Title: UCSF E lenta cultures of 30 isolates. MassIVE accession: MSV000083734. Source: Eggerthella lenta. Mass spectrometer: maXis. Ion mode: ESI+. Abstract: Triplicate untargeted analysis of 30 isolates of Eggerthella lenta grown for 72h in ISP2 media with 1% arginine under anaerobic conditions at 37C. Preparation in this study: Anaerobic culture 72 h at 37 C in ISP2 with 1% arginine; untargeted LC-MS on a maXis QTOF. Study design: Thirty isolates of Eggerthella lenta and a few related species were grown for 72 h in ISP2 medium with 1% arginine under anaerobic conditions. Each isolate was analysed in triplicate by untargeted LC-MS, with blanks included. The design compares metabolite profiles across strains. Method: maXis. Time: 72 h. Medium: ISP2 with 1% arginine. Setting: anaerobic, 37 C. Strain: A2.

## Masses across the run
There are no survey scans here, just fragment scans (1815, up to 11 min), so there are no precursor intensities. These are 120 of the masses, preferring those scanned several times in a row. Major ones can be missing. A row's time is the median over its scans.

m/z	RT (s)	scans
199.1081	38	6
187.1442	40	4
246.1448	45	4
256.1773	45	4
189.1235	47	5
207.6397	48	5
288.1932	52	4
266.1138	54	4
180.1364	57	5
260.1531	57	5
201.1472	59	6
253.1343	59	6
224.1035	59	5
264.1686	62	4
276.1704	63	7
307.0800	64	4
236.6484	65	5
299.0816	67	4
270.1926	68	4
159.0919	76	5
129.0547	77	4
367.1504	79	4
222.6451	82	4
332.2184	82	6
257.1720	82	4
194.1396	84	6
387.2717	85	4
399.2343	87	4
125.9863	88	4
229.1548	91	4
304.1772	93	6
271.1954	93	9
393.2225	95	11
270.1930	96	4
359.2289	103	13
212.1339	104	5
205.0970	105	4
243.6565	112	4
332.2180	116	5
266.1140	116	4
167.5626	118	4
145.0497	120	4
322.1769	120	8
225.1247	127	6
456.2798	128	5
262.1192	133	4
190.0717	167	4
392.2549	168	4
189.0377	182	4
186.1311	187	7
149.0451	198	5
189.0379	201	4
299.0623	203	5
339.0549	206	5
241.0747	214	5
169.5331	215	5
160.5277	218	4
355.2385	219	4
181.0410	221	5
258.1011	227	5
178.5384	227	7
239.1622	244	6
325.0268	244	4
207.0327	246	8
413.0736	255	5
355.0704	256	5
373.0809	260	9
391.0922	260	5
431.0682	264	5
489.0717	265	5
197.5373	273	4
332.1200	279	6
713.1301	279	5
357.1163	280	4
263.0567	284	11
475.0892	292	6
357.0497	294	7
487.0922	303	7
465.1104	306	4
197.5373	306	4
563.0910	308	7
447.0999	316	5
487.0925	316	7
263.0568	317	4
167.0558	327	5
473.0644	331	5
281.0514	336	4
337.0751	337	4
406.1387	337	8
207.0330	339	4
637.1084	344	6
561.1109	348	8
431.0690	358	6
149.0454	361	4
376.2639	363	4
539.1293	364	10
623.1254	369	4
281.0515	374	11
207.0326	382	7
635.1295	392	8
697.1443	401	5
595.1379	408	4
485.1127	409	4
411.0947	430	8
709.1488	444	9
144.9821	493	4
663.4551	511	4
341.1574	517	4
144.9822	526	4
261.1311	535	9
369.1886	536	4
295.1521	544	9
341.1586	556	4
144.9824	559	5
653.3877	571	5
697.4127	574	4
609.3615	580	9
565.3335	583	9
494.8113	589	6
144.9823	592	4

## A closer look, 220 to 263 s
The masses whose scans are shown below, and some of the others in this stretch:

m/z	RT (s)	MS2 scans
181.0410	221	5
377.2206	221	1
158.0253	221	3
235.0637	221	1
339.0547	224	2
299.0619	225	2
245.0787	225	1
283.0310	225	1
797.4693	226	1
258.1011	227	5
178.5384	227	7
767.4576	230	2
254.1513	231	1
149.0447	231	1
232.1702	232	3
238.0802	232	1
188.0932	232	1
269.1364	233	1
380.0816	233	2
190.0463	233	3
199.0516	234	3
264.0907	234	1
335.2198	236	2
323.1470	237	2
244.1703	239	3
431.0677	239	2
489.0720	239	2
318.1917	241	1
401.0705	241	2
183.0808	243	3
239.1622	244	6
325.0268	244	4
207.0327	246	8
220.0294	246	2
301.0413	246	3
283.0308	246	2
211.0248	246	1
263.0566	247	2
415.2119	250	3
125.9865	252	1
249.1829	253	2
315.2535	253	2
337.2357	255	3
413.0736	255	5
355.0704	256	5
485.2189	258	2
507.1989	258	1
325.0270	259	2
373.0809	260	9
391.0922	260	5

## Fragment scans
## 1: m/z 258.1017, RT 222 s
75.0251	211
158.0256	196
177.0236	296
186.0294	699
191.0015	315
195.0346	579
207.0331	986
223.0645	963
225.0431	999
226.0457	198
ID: Reads as siloxane background ion.

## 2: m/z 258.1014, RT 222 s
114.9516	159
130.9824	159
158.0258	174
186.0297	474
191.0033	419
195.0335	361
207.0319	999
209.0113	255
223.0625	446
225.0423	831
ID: Reads as siloxane background ion.

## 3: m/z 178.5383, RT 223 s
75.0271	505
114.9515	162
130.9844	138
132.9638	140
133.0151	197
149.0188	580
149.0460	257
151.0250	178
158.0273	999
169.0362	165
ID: No confident match or formula.

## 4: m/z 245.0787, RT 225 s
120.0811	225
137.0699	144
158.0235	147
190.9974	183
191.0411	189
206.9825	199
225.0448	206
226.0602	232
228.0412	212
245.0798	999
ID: No annotation.

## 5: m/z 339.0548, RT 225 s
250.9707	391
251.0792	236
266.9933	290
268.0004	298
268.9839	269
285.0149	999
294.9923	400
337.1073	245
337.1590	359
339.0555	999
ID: No annotation.

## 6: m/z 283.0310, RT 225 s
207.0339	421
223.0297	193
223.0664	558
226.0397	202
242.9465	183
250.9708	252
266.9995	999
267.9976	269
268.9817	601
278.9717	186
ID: Reads as inorganic or metal-containing ion. This scan alone may not settle the call.

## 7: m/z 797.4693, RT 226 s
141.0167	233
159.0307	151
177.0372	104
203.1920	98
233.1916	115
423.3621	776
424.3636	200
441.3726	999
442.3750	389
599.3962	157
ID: Ion formula probably C42H69O14+. This scan alone may not settle the call.
Annotated peaks:
233.1916 C16H25O+
423.3621 C30H47O+
441.3726 C30H49O2+
599.3962 C36H55O7+
Possible structures for C42H68O14 [M+H]+ (probability):
Soyasaponin III, CC1(C)CC(O)C2(C)CCC3(C)C(=CCC4C5(C)CCC(OC6OC(C(=O)O)C(O)C(O)C6OC6OC(CO)C(O)C(O)C6O)C(C)(CO)C5CCC43C)C2C1 0.15
none of these 0.85

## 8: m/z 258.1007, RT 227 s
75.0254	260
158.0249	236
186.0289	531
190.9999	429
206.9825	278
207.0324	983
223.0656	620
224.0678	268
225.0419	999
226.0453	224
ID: Reads as siloxane background ion.

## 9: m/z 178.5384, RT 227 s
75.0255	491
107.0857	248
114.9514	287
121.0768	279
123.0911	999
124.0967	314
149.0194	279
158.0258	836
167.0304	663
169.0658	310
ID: No annotation.

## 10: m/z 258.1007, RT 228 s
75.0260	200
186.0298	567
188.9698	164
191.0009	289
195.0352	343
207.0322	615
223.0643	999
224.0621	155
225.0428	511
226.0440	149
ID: Reads as siloxane background ion.

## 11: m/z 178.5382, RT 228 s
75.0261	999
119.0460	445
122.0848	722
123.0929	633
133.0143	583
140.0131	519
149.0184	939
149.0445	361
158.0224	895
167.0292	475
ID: Not annotated.

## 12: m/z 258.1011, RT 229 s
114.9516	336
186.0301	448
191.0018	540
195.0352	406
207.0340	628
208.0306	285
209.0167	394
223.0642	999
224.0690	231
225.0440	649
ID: Reads as siloxane background ion.

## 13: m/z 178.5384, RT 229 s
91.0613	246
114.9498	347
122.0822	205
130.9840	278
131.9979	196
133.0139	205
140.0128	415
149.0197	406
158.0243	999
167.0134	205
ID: Unknown.

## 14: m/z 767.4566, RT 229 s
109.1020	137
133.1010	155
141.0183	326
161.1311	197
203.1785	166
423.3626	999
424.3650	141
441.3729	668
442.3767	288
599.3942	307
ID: [M+H]+ of C41H66O13; probably Soyasaponin IV, CC1(C)CC(O)C2(C)CCC3(C)C(=CCC4C5(C)CCC(OC6OC(C(=O)O)C(O)C(O)C6OC6OCC(O)C(O)C6O)C(C)(CO)C5CCC43C)C2C1 or a near isomer.
Annotated peaks:
109.1020 C8H13+
133.1010 C10H13+
141.0183 C6H5O4+
423.3626 C30H47O+
441.3729 C30H49O2+
599.3942 C36H55O7+
Possible structures for C41H66O13 [M+H]+ (probability):
Soyasaponin IV, CC1(C)CC(O)C2(C)CCC3(C)C(=CCC4C5(C)CCC(OC6OC(C(=O)O)C(O)C(O)C6OC6OCC(O)C(O)C6O)C(C)(CO)C5CCC43C)C2C1 0.17
CC1(C)CC(O)C2(C)CCC3(C)C(=CCC4C5(C)CCC(OC6OC(C(=O)O)C(O)C(O)C6OC6OC(CO)C(O)C6O)C(C)(CO)C5CCC43C)C2C1 0.03
none of these 0.80

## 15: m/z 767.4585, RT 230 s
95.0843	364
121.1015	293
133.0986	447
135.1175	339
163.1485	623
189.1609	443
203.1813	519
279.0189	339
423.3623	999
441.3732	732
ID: Ion formula C41H67O13+; adduct and structure open.

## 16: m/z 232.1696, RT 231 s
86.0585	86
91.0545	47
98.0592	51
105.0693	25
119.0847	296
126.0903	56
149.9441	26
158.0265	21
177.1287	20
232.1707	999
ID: Ion formula C15H22NO+; adduct and structure open. This scan alone may not settle the call.

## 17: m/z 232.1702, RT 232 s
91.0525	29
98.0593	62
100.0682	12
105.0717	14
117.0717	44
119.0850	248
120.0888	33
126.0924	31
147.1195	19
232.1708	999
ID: Ion formula C15H22NO+; adduct and structure open. This scan alone may not settle the call.
Annotated peaks:
98.0593 C5H8NO+
119.0850 C9H11+
126.0924 C7H12NO+
232.1708 precursor

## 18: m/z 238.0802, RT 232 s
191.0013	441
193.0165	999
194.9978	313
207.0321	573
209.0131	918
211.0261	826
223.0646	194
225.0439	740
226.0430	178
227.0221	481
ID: Probably not a sample metabolite as such: calcium adduct ion, CaC10H18N2S+. This scan alone may not settle the call.

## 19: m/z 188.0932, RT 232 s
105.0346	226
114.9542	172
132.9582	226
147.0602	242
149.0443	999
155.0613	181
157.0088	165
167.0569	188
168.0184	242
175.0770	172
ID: Reads as siloxane background ion. This scan alone may not settle the call.

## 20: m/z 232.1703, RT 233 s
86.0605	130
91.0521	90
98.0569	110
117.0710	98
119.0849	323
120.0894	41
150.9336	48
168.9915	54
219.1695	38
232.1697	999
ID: Ion formula probably C15H22NO+.
Annotated peaks:
86.0605 C4H8NO+
117.0710 C9H9+
119.0849 C9H11+
232.1697 precursor

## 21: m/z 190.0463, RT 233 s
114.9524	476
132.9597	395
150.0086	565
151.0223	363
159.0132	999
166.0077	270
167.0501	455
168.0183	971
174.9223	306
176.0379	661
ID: No confident match or formula.

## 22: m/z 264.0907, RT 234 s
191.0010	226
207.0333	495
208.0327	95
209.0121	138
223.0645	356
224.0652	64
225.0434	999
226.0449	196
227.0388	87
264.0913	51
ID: Reads as siloxane background ion.

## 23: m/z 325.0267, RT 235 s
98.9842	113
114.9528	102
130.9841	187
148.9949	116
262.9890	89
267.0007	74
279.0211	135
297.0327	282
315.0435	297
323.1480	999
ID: Reads as siloxane background ion. This scan alone may not settle the call.

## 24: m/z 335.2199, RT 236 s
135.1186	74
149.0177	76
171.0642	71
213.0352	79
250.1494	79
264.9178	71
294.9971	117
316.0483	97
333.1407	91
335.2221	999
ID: Ion formula probably C20H31O4+. This scan alone may not settle the call.

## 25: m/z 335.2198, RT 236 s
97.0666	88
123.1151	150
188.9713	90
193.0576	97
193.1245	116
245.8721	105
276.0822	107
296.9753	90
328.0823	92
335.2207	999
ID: Ion formula probably C18H32NaO4+.

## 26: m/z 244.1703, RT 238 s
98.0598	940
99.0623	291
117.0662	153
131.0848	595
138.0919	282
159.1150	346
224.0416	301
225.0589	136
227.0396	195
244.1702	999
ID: Likely formula C16H21NO ([M+H]+, ion C16H22NO+).
Annotated peaks:
98.0598 C5H8NO+
131.0848 C10H11+
138.0919 C8H12NO+
244.1702 precursor

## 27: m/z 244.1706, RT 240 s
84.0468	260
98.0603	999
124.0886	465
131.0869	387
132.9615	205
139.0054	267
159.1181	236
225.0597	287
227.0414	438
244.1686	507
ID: Ion formula probably C16H22NO+. Much of the strong signal is not assigned to this ion.

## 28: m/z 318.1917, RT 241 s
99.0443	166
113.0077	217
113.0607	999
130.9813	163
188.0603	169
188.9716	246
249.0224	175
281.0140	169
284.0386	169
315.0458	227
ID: Ion formula probably C15H28NO6+. Much of the strong signal is not assigned to this ion.

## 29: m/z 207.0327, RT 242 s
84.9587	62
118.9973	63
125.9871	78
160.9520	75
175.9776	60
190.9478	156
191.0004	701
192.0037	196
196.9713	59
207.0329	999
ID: No confident match or formula.

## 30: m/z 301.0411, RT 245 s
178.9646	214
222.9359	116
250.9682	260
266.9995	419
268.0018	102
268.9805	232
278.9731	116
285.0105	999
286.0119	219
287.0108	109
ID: Tentative formulas, best first: C9H17O7S2+, score 0.09.

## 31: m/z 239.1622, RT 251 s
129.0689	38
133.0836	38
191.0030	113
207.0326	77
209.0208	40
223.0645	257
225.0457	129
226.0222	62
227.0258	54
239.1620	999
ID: No annotation.

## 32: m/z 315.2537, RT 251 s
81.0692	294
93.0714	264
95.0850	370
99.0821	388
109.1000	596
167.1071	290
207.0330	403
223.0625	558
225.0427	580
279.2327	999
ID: Likely formula C18H34O4 ([M+H]+, ion C18H35O4+). Much of the strong signal is not assigned to this ion.

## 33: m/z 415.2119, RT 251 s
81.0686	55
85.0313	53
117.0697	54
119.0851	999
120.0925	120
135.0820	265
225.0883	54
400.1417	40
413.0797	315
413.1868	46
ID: Likely formula C24H30O6 ([M+H]+, ion C24H31O6+).
Annotated peaks:
117.0697 C9H9+
119.0851 C9H11+

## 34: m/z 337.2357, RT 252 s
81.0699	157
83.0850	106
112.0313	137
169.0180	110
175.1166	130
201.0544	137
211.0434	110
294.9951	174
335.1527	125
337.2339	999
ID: Appears at about the same time as scan 32, and the two masses fit one molecule, C18H34O4, as [M+H]+ there and [M+Na]+ here. So this ion is probably C18H34NaO4+.

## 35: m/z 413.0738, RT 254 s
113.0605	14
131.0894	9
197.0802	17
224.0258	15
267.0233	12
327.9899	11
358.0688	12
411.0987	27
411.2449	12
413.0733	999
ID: By mass alone: 113.0605 C6H9O2+.

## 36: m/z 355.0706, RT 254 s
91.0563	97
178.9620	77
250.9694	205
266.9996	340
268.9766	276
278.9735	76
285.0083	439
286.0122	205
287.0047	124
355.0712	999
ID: Reads as siloxane background ion. This scan alone may not settle the call.

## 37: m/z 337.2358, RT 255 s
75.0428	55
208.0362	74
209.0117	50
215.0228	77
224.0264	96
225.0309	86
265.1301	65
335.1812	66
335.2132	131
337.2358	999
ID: Elutes with scan 32, and together they fit one molecule, C18H34O4, as [M+H]+ there and [M+Na]+ here. That would make the ion C18H34NaO4+.

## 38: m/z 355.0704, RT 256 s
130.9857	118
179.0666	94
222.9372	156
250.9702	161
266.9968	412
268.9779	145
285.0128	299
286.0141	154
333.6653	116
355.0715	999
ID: Reads as siloxane background ion. This scan alone may not settle the call.

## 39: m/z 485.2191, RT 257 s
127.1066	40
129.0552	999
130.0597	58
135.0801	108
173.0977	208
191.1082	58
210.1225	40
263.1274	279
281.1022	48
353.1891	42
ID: Likely formula C27H32O8 ([M+H]+, ion C27H33O8+). Class: Benzene and substituted derivatives.
Annotated peaks:
129.0552 C6H9O3+
135.0801 C9H11O+
191.1082 C12H15O2+
263.1274 C15H19O4+
281.1022 C14H17O6+
353.1891 C26H25O+
Possible structures for C27H32O8 [M+H]+ (probability):
C=CC(=O)OCC(O)COc1ccc(C(C)(C)c2ccc(OCC(O)COC(=O)C=C)cc2)cc1 0.38
C=CC(=O)OCC(O)COc1ccc(C(CC)c2ccc(OCC(O)COC(=O)C=C)cc2)cc1 0.09
C=CC(=O)OCC(O)COc1cccc(C(C)(C)c2cccc(OCC(O)COC(=O)C=C)c2)c1 0.04
none of these 0.49

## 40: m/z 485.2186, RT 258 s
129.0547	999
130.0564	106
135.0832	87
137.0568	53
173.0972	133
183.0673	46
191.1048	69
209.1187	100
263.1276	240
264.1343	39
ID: Likely formula C27H32O8 ([M+H]+, ion C27H33O8+). Class: Benzene and substituted derivatives.
Annotated peaks:
129.0547 C6H9O3+
173.0972 C12H13O+
209.1187 C12H17O3+
263.1276 C15H19O4+
Possible structures for C27H32O8 [M+H]+ (probability):
C=CC(=O)OCC(O)COc1ccc(C(C)(C)c2ccc(OCC(O)COC(=O)C=C)cc2)cc1 0.38
C=CC(=O)OCC(O)COc1ccc(C(CC)c2ccc(OCC(O)COC(=O)C=C)cc2)cc1 0.14
C=CC(=O)OCC(O)COc1cccc(C(C)(C)c2cccc(OCC(O)COC(=O)C=C)c2)c1 0.04
none of these 0.44

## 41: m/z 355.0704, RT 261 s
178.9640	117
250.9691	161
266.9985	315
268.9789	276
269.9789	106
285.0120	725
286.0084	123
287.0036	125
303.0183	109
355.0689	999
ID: Unknown.

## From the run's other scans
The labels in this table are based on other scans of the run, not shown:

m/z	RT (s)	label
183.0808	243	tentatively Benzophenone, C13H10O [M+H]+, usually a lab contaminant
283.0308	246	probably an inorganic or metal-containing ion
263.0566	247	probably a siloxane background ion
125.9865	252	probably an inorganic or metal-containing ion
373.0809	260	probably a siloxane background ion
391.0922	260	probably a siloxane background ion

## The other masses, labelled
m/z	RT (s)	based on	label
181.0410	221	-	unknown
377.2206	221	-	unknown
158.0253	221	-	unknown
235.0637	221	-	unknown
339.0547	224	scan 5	unknown
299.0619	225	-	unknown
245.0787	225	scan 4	unknown
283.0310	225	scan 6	probably an inorganic or metal-containing ion
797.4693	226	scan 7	tentatively C42H69O14+
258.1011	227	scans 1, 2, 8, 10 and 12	probably a siloxane background ion
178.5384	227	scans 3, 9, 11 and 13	unknown
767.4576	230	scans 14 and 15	likely Soyasaponin IV or an isomer, C41H66O13 [M+H]+
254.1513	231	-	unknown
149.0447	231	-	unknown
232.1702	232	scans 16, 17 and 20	probably C15H22NO+
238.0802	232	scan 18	probably a calcium adduct ion
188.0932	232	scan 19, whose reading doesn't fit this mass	unknown
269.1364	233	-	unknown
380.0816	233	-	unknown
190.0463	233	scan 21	unknown
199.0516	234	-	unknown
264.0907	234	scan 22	probably a siloxane background ion
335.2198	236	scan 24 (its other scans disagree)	tentatively C20H31O4+
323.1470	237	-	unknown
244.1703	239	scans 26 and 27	probably C16H21NO [M+H]+
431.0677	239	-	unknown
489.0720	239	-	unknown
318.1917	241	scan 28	tentatively C15H28NO6+ (the spectrum may be mixed)
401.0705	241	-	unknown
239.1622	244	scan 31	unknown
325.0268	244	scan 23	probably a siloxane background ion
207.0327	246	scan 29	unknown
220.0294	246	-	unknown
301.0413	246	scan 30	unknown
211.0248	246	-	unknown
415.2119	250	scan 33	probably C24H30O6 [M+H]+
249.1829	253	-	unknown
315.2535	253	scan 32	probably C18H34O4 [M+H]+ (the spectrum may be mixed)
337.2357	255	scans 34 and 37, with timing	probably [M+Na]+ of the molecule that gives 315.2535 (C18H34O4)
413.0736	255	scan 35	unknown
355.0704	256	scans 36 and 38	probably a siloxane background ion
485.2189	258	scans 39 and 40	probably C27H32O8 [M+H]+
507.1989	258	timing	probably [M+Na]+ of the molecule that gives 485.2189 (C27H32O8)
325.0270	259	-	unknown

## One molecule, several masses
- At 253 s, 2 masses probably come from one molecule, C18H34O4: 315.2535 [M+H]+ and 337.2357 [M+Na]+.
- At 258 s, 2 masses probably come from one molecule, C27H32O8: 485.2189 [M+H]+ and 507.1989 [M+Na]+.